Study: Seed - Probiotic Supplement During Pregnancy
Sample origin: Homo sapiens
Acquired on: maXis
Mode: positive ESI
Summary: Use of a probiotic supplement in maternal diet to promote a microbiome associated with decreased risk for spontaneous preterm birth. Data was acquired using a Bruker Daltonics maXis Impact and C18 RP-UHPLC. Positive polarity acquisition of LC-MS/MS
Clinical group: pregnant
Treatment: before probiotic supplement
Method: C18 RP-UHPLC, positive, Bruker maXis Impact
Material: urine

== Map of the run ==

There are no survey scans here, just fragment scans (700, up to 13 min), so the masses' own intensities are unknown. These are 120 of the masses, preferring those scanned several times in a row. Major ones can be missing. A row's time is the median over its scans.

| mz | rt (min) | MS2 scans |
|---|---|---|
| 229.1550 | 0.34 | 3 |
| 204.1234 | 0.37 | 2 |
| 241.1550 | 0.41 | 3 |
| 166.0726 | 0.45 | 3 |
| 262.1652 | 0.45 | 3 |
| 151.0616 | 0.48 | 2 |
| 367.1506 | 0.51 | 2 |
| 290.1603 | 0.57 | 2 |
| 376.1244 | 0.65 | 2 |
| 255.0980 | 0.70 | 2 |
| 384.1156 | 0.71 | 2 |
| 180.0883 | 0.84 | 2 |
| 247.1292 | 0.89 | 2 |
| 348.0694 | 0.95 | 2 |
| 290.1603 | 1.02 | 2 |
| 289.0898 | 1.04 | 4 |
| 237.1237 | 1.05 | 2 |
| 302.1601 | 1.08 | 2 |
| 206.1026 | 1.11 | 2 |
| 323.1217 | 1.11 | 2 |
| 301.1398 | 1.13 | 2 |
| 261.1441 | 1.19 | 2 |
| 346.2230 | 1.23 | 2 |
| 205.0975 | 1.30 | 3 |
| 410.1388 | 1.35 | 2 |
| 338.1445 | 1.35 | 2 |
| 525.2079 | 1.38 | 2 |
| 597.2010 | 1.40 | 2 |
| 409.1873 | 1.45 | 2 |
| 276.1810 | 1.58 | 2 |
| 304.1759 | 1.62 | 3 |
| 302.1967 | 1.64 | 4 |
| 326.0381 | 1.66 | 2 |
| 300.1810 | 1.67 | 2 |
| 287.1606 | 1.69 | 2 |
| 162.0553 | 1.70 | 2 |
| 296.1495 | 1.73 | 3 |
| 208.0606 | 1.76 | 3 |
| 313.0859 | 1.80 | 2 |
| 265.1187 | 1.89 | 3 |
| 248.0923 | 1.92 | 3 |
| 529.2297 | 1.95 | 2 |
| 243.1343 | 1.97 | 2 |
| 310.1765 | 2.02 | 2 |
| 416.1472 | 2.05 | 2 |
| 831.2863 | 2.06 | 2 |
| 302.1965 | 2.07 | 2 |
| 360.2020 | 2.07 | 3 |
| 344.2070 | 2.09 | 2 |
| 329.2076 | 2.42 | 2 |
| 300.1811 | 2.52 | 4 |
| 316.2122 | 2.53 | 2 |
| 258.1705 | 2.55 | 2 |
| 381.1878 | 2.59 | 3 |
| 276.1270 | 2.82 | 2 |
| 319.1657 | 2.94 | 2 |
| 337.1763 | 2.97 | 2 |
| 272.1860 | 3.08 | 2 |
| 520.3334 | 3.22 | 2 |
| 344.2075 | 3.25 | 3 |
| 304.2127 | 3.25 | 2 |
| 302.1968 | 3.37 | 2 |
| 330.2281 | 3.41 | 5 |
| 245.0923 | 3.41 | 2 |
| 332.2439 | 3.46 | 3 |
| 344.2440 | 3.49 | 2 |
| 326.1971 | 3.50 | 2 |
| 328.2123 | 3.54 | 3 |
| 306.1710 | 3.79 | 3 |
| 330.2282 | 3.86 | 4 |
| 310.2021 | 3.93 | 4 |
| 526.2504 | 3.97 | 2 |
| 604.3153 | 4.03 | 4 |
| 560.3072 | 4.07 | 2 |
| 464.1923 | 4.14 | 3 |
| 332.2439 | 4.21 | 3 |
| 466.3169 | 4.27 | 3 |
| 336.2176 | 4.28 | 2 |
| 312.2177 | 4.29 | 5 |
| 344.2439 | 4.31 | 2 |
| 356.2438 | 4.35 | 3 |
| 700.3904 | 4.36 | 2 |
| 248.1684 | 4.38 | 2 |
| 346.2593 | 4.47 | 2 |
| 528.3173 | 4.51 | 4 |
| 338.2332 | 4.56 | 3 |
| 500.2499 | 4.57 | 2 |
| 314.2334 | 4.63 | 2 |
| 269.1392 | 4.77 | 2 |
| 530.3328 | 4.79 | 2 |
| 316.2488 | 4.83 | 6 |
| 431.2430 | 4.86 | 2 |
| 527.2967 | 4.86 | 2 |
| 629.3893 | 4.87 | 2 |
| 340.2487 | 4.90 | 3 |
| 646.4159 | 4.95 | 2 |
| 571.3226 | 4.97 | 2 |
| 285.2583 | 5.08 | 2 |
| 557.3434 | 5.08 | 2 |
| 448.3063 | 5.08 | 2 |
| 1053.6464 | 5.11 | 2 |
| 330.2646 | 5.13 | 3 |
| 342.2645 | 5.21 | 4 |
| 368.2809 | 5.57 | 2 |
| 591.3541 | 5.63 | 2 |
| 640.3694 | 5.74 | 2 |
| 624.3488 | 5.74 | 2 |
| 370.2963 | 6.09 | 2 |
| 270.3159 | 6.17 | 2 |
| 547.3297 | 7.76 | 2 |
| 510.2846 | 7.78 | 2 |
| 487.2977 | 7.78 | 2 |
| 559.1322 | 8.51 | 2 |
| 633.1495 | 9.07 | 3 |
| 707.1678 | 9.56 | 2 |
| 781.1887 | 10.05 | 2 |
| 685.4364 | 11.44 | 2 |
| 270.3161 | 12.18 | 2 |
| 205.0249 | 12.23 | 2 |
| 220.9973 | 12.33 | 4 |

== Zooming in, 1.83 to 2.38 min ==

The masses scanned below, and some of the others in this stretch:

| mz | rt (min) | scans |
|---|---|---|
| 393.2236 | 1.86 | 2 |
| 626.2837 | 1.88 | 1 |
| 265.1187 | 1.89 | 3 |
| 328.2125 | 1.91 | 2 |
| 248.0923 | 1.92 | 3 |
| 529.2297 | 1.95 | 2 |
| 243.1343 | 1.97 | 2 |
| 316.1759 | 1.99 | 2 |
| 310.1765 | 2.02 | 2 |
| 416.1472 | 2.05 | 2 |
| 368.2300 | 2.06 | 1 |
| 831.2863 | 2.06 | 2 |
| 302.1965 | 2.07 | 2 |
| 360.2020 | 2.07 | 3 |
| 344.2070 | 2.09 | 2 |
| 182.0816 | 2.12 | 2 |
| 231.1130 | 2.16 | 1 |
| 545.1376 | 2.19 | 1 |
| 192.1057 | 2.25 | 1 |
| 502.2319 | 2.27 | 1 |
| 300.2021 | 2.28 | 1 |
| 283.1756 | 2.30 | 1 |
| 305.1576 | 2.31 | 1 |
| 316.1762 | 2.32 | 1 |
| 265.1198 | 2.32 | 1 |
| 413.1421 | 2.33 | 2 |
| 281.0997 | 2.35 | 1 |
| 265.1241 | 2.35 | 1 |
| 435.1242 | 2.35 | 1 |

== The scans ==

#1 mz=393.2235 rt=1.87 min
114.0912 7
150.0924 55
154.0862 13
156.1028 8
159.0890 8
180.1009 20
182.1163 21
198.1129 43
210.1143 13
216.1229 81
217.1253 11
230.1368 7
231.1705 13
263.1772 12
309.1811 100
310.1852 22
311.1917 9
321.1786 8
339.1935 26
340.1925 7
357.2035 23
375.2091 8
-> C17H33N2O8+; most likely C17H32N2O8 as [M+H]+. No structure assigned. (p = 0.95).
Peak formulas, by exact mass:
357.2035 C17H29N2O6+ (2 H2O lost)
309.1811 C16H25N2O4+
231.1705 C11H23N2O3+
216.1229 C10H18NO4+
198.1129 C10H16NO3+
156.1028 C8H14NO2+
154.0862 C8H12NO2+
150.0924 C9H12NO+
114.0912 C6H12NO+

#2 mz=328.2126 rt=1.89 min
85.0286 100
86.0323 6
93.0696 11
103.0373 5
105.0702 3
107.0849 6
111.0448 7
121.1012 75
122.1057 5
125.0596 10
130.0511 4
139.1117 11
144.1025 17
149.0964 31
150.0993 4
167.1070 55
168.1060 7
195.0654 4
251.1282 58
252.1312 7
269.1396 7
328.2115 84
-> Level 3: CAR 10:2;O | C17H29NO5 | [M+H]+.
Peak formulas, by exact mass:
328.2115 C17H30NO5+ (precursor)
269.1396 C14H21O5+ (C3H9N lost)
251.1282 C14H19O4+
167.1070 C10H15O2+
149.0964 C10H13O+
144.1025 C7H14NO2+
139.1117 C9H15O+
130.0511 C5H8NO3+
125.0596 C7H9O2+
121.1012 C9H13+
111.0448 C6H7O2+
107.0849 C8H11+
93.0696 C7H9+
85.0286 C4H5O2+

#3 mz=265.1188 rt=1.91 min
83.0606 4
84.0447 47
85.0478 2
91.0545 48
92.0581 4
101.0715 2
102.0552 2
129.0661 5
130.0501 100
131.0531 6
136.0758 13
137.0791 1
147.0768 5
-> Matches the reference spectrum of Phenylacetylglutamine. Formula C13H16N2O4, ion [M+H]+, structure NC(=O)CCC(NC(=O)Cc1ccccc1)C(=O)O.
Peak formulas, by exact mass:
147.0768 C5H11N2O3+ (piece *NC(CCC(N)=O)C(=O)O)
136.0758 C8H10NO+ (piece *NC(=O)Cc1ccccc1)
130.0501 C5H8NO3+ (piece *C(CCC(N)=O)C(=O)O)
129.0661 C5H9N2O2+
102.0552 C4H8NO2+
101.0715 C4H9N2O+
91.0545 C7H7+ benzyl/tropylium
84.0447 C4H6NO+
83.0606 C4H7N2+

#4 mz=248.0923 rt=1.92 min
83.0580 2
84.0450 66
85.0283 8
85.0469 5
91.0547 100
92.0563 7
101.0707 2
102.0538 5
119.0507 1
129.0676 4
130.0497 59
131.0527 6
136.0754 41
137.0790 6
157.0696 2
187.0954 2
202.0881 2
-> [M+H-H2O]+ of C13H15NO5; a weak lead is N-Phenylacetylglutamic acid, O=C(O)CCC(NC(=O)Cc1ccccc1)C(=O)O or something close to it. (p = 0.62).
Possible structures for C13H15NO5 [M+H-H2O]+ (probability):
N-Phenylacetylglutamic acid, O=C(O)CCC(NC(=O)Cc1ccccc1)C(=O)O 0.44
none of these 0.56
Peak formulas, by exact mass:
136.0754 C8H10NO+
130.0497 C5H8NO3+
91.0547 C7H7+
85.0283 C4H5O2+
84.0450 C4H6NO+

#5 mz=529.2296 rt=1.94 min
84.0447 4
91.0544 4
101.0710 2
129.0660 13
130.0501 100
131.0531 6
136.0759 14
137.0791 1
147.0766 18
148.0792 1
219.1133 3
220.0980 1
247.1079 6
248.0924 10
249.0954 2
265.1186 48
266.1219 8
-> Elutes with scan 3, and the two masses fit one molecule, C13H16N2O4, as [M+H]+ there and [2M+H]+ here. So this ion is probably C26H33N4O8+.
Peak formulas, by exact mass:
265.1186 C13H17N2O4+
248.0924 C13H14NO4+
247.1079 C13H15N2O3+
147.0766 C5H11N2O3+
136.0759 C8H10NO+
130.0501 C5H8NO3+
129.0660 C5H9N2O2+

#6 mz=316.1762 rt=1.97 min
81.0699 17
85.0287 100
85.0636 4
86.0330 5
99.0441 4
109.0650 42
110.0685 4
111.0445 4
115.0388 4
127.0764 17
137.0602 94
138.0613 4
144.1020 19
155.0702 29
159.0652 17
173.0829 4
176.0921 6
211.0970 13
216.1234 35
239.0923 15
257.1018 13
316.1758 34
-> Fragments are those of a acylcarnitine. Mass fits CAR 8:2;O2, C15H25NO6, as [M+H]+.
Peak formulas, by exact mass:
316.1758 C15H26NO6+ (precursor)
257.1018 C12H17O6+ (C3H9N lost)
239.0923 C12H15O5+
216.1234 C10H18NO4+
211.0970 C11H15O4+
176.0921 C7H14NO4+
159.0652 C7H11O4+
155.0702 C8H11O3+
144.1020 C7H14NO2+
137.0602 C8H9O2+
127.0764 C7H11O2+
109.0650 C7H9O+
85.0287 C4H5O2+
81.0699 C6H9+

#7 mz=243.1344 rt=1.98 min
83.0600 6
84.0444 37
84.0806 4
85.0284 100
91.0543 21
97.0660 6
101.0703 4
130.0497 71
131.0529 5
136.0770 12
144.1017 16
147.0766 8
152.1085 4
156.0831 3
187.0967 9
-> The ion is C11H19N2O4+. (p = 0.99).
Possible structures for C11H18N2O4 [M+H]+ (probability):
5-amino-2-(hex-2-enoylamino)-5-oxopentanoic acid, CCCC=CC(=O)NC(CCC(N)=O)C(=O)O (in silico) 0.11
none of these 0.89
Peak formulas, by exact mass:
187.0967 C9H15O4+ (C2H4N2 lost)
147.0766 C5H11N2O3+ (C6H8O lost)
144.1017 C7H14NO2+ (C4H5NO2 lost)
130.0497 C5H8NO3+
101.0703 C4H9N2O+
91.0543 C7H7+
85.0284 C4H5O2+
84.0806 C5H10N+
84.0444 C4H6NO+
83.0600 C4H7N2+

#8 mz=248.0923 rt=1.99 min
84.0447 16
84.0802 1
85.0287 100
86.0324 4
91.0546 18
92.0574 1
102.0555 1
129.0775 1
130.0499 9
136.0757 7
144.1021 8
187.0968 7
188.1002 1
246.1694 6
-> C13H14NO4+; most likely C13H13NO4 as [M+H]+. No structure assigned. (p = 0.74).
Peak formulas, by exact mass:
136.0757 C8H10NO+
130.0499 C5H8NO3+
91.0546 C7H7+
85.0287 C4H5O2+
84.0447 C4H6NO+

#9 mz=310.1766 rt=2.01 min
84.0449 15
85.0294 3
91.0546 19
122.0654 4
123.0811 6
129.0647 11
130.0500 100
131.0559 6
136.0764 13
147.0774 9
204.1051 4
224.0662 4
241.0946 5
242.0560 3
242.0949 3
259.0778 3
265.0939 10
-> Best ion formula, uncertain: C15H24N3O4+. (p = 0.61).
Peak formulas, by exact mass:
147.0774 C5H11N2O3+
136.0764 C8H10NO+
130.0500 C5H8NO3+
123.0811 C8H11O+
91.0546 C7H7+
84.0449 C4H6NO+

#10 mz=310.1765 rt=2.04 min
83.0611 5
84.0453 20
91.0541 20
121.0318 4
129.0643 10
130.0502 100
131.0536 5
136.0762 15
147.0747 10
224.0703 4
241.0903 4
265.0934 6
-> Best ion formula, uncertain: C15H24N3O4+. The call may need more than this one scan. (p = 0.68).
Possible structures for C15H23N3O4 [M+H]+ (probability):
Pro-Pro-Pro, O=C(O)C1CCCN1C(=O)C1CCCN1C(=O)C1CCCN1 0.41
none of these 0.59
Peak formulas, by exact mass:
136.0762 C8H10NO+
130.0502 C5H8NO3+
91.0541 C7H7+
84.0453 C4H6NO+
83.0611 C4H7N2+

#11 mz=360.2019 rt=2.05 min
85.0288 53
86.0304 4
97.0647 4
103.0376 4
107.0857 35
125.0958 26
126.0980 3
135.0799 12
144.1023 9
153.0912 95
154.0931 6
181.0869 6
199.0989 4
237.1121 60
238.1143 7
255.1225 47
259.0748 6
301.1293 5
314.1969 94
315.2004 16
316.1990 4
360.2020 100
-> C17H30NO7+; most likely C17H29NO7 as [M+H]+. No structure assigned. (p = 0.81).
Peak formulas, by exact mass:
360.2020 C17H30NO7+ (precursor)
314.1969 C16H28NO5+ (CH2O2 lost)
301.1293 C14H21O7+ (C3H9N lost)
255.1225 C13H19O5+
181.0869 C10H13O3+
153.0912 C9H13O2+
144.1023 C7H14NO2+
135.0799 C9H11O+
125.0958 C8H13O+
107.0857 C8H11+
97.0647 C6H9O+
85.0288 C4H5O2+

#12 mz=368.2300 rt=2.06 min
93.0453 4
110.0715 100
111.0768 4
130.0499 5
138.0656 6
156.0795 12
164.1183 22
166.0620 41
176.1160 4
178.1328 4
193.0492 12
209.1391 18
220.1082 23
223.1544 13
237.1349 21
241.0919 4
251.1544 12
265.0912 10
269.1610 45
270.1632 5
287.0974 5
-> [M+H]+ of C17H29N5O4; a weak lead is CC(C)CC(NC(=O)C(Cc1cnc[nH]1)NC(=O)C(N)C(C)C)C(=O)O or something close to it. (p = 0.52).
Possible structures for C17H29N5O4 [M+H]+ (probability):
CCC(C)C(NC(=O)C(Cc1cnc[nH]1)NC(=O)C(N)C(C)C)C(=O)O 0.12
CC(C)CC(NC(=O)C(Cc1cnc[nH]1)NC(=O)C(N)C(C)C)C(=O)O 0.12
none of these 0.76
Peak formulas, by exact mass:
269.1610 C12H21N4O3+ (C5H9NO lost)
237.1349 C11H17N4O2+
220.1082 C11H14N3O2+
209.1391 C10H17N4O+
193.0492 C10H9O4+
166.0620 C7H8N3O2+
164.1183 C9H14N3+
138.0656 C6H8N3O+
130.0499 C5H8NO3+
110.0715 C5H8N3+

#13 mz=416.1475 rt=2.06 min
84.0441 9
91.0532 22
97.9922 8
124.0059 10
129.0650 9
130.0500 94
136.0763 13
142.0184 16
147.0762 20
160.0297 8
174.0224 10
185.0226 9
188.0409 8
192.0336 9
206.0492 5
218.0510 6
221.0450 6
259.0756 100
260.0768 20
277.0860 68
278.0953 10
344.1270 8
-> By mass alone: 147.0762 C5H11N2O3+, 136.0763 C8H10NO+, 130.0500 C5H8NO3+, 84.0441 C4H6NO+.

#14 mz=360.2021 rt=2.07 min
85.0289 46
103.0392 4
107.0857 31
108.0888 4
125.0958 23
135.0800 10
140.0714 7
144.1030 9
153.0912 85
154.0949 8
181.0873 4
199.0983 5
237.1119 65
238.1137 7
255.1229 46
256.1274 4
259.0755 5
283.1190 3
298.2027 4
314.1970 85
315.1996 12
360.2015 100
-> C17H30NO7+; most likely C17H29NO7 as [M+H]+. No structure assigned. (p = 0.81). Class: Fatty Acyls.
Peak formulas, by exact mass:
360.2015 C17H30NO7+ (precursor)
314.1970 C16H28NO5+ (CH2O2 lost)
298.2027 C16H28NO4+ (CH2O3 lost)
255.1229 C13H19O5+
153.0912 C9H13O2+
144.1030 C7H14NO2+
140.0714 C7H10NO2+
135.0800 C9H11O+
125.0958 C8H13O+
107.0857 C8H11+
103.0392 C4H7O3+
85.0289 C4H5O2+

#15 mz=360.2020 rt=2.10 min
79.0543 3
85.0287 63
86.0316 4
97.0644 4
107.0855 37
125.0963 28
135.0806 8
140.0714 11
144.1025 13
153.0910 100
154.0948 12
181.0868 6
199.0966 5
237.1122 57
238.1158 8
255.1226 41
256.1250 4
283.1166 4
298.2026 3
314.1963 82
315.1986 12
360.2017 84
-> C17H30NO7+; most likely C17H29NO7 as [M+H]+. No structure assigned. (p = 0.81).
Peak formulas, by exact mass:
360.2017 C17H30NO7+ (precursor)
314.1963 C16H28NO5+ (CH2O2 lost)
255.1226 C13H19O5+
199.0966 C10H15O4+
181.0868 C10H13O3+
153.0910 C9H13O2+
144.1025 C7H14NO2+
140.0714 C7H10NO2+
135.0806 C9H11O+
125.0963 C8H13O+
107.0855 C8H11+
85.0287 C4H5O2+

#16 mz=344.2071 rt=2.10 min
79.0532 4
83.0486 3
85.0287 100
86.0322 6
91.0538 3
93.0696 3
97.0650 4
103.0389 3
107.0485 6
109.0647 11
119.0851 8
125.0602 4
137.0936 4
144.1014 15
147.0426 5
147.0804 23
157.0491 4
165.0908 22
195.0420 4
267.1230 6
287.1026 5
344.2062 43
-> Fragments are those of a acylcarnitine. Mass fits CAR 10:2;O2, C17H29NO6, as [M+H]+. Only the carbons, unsaturation and extra oxygens of the chain are known.
Peak formulas, by exact mass:
344.2062 C17H30NO6+ (precursor)
267.1230 C14H19O5+
165.0908 C10H13O2+
157.0491 C7H9O4+
147.0804 C10H11O+
144.1014 C7H14NO2+
125.0602 C7H9O2+
119.0851 C9H11+
109.0647 C7H9O+
107.0485 C7H7O+
85.0287 C4H5O2+

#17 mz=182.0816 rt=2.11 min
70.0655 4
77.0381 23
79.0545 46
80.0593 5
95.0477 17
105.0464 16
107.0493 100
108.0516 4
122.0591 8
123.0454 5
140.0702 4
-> The ion is C9H12NO3+. (p = 1.00).
Peak formulas, by exact mass:
140.0702 C7H10NO2+ (C2H2O lost)
107.0493 C7H7O+ (C2H5NO2 lost)
79.0545 C6H7+
77.0381 C6H5+
70.0655 C4H8N+

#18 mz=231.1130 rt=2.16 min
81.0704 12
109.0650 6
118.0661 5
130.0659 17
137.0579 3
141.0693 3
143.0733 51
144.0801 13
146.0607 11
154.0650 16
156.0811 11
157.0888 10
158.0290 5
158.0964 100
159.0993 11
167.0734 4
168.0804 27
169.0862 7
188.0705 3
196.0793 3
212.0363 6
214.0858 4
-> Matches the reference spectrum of Tetrahydroharman-3-carboxylic acid. Formula C13H14N2O2, ion [M+H]+, structure CC1NC(C(=O)O)Cc2c1[nH]c1ccccc21.
Peak formulas, by exact mass:
214.0858 C13H12NO2+ (NH3 lost)
188.0705 C11H10NO2+ (C2H5N lost)
168.0804 C12H10N+ (CH5NO2 lost)
158.0964 C11H12N+ (C2H3NO2 lost)
156.0811 C11H10N+ (C2H5NO2 lost)
154.0650 C11H8N+ (C2H7NO2 lost)
146.0607 C9H8NO+ (C4H7NO lost)
144.0801 C10H10N+ (C3H5NO2 lost)
143.0733 C10H9N+•
130.0659 C9H8N+ indolylmethyl (quinolinium)
118.0661 C8H8N+

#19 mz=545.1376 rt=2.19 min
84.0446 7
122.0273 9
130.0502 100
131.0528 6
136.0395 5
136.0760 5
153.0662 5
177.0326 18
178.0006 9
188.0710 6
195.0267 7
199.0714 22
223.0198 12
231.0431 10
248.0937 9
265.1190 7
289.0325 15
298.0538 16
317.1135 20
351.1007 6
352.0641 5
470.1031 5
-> C21H29N4O9S2+; most likely C21H28N4O9S2 as [M+H]+. No structure assigned. (p = 0.99).
Possible structures for C21H28N4O9S2 [M+H]+ (probability):
NC(CSSCC(NC(=O)CCC(NC(=O)Cc1ccccc1)C(=O)O)C(=O)NCC(=O)O)C(=O)O (in silico) 0.20
none of these 0.80
Peak formulas, by exact mass:
265.1190 C13H17N2O4+
223.0198 C5H7N2O8+
199.0714 C8H11N2O4+
188.0710 C11H10NO2+
177.0326 C5H9N2O3S+
153.0662 C7H9N2O2+
136.0760 C8H10NO+
136.0395 C7H6NO2+
130.0502 C5H8NO3+
122.0273 C3H8NO2S+
84.0446 C4H6NO+

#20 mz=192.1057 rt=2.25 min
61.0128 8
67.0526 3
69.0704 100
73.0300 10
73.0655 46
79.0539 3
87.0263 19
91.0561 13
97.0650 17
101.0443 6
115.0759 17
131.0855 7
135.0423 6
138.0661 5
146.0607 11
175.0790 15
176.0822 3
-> The ion is C8H18NO2S+. (p = 0.93).
Peak formulas, by exact mass:
175.0790 C8H15O2S+ (NH3 lost)
115.0759 C6H11O2+ (C2H7NS lost)
97.0650 C6H9O+
87.0263 C4H7S+
73.0655 C4H9O+
69.0704 C5H9+

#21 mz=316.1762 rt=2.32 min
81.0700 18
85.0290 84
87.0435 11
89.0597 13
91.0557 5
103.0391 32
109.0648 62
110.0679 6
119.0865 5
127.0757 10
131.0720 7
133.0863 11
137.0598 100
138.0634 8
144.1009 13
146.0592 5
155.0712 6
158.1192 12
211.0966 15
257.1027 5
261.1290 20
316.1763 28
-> Lipid: CAR 8:2;O2 (C15H25NO6, [M+H]+).
Peak formulas, by exact mass:
316.1763 C15H26NO6+ (precursor)
257.1027 C12H17O6+ (C3H9N lost)
211.0966 C11H15O4+
155.0712 C8H11O3+
137.0598 C8H9O2+
133.0863 C6H13O3+
127.0757 C7H11O2+
119.0865 C9H11+
109.0648 C7H9O+
103.0391 C4H7O3+
89.0597 C4H9O2+
87.0435 C4H7O2+
85.0290 C4H5O2+
81.0700 C6H9+

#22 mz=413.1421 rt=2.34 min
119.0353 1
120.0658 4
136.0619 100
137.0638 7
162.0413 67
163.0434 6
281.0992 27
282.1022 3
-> N6-Threonylcarbamoyladenosine, C15H20N6O8, [M+H]+, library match (level 2). SMILES C(C)(O)C(NC(=O)Nc1ncnc2c1ncn2C1OC(CO)C(O)C1O)C(=O)O.
Peak formulas, by exact mass:
281.0992 C10H13N6O4+ (piece *n1cnc2c(NC(=O)NC(C(=O)O)C(C)O)ncnc21)
162.0413 C6H4N5O+
136.0619 C5H6N5+ protonated adenine
120.0658 C4H10NO3+ (piece *NC(C(=O)O)C(C)O)
119.0353 C5H3N4+

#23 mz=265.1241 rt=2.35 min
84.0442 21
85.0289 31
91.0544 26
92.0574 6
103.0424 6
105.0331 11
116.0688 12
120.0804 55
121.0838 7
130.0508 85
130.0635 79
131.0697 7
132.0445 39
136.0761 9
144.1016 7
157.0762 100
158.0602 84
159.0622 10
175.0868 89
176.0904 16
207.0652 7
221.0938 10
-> By mass alone: 91.0544 C7H7+, 85.0289 C4H5O2+.

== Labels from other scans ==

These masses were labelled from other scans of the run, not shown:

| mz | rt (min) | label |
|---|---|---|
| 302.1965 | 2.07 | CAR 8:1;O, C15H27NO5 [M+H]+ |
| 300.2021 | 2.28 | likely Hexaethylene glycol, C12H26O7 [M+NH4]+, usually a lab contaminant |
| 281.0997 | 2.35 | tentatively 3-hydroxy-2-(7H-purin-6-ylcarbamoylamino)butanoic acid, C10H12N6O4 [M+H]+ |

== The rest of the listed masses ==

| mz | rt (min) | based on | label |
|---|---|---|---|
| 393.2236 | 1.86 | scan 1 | probably C17H32N2O8 [M+H]+ |
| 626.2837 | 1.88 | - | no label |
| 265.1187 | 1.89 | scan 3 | putatively Phenylacetylglutamine, C13H16N2O4 [M+H]+ |
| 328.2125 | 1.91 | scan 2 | CAR 10:2;O, C17H29NO5 [M+H]+ |
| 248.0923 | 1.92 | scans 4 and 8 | tentatively N-Phenylacetylglutamic acid or an isomer, C13H15NO5 [M+H-H2O]+ |
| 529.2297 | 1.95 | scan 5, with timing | probably [2M+H]+ of the molecule that gives 265.1187 (putatively Phenylacetylglutamine) |
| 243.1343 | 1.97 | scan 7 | C11H19N2O4+ |
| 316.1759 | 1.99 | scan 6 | CAR 8:2;O2, C15H25NO6 [M+H]+ |
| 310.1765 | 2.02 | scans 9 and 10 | tentatively C15H24N3O4+ |
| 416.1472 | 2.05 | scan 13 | no label |
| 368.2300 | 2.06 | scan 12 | tentatively CC(C)CC(NC(=O)C(Cc1cnc[nH]1)NC(=O)C(N)C(C)C)C(=O)O or an isomer, C17H29N5O4 [M+H]+ |
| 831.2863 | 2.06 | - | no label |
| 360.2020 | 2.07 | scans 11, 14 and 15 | probably C17H29NO7 [M+H]+ |
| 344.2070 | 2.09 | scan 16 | CAR 10:2;O2, C17H29NO6 [M+H]+ |
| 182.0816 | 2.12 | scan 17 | C9H12NO3+ |
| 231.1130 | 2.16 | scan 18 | putatively Tetrahydroharman-3-carboxylic acid, C13H14N2O2 [M+H]+ |
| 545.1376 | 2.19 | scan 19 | probably C21H28N4O9S2 [M+H]+ |
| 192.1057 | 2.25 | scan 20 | C8H18NO2S+ |
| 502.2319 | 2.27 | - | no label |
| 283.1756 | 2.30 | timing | probably [M+H]+ of the molecule that gives 300.2021 (likely Hexaethylene glycol), usually a lab contaminant |
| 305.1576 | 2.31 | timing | probably [M+Na]+ of the molecule that gives 300.2021 (likely Hexaethylene glycol), usually a lab contaminant |
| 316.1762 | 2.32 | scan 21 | CAR 8:2;O2, C15H25NO6 [M+H]+ |
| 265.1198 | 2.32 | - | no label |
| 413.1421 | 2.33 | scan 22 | putatively N6-Threonylcarbamoyladenosine, C15H20N6O8 [M+H]+ |
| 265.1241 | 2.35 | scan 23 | no label |
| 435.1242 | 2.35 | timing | probably [M+Na]+ of the molecule that gives 413.1421 (putatively N6-Threonylcarbamoyladenosine) |

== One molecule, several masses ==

- At 1.89 min, 2 masses probably come from one molecule, putatively Phenylacetylglutamine (C13H16N2O4): 265.1187 [M+H]+ and 529.2297 [2M+H]+.
- At 2.28 min, 3 masses probably come from one molecule, likely Hexaethylene glycol (C12H26O7), usually a lab contaminant: 300.2021 [M+NH4]+, 283.1756 [M+H]+ and 305.1576 [M+Na]+.
- At 2.33 min, 2 masses probably come from one molecule, putatively N6-Threonylcarbamoyladenosine (C15H20N6O8): 413.1421 [M+H]+ and 435.1242 [M+Na]+.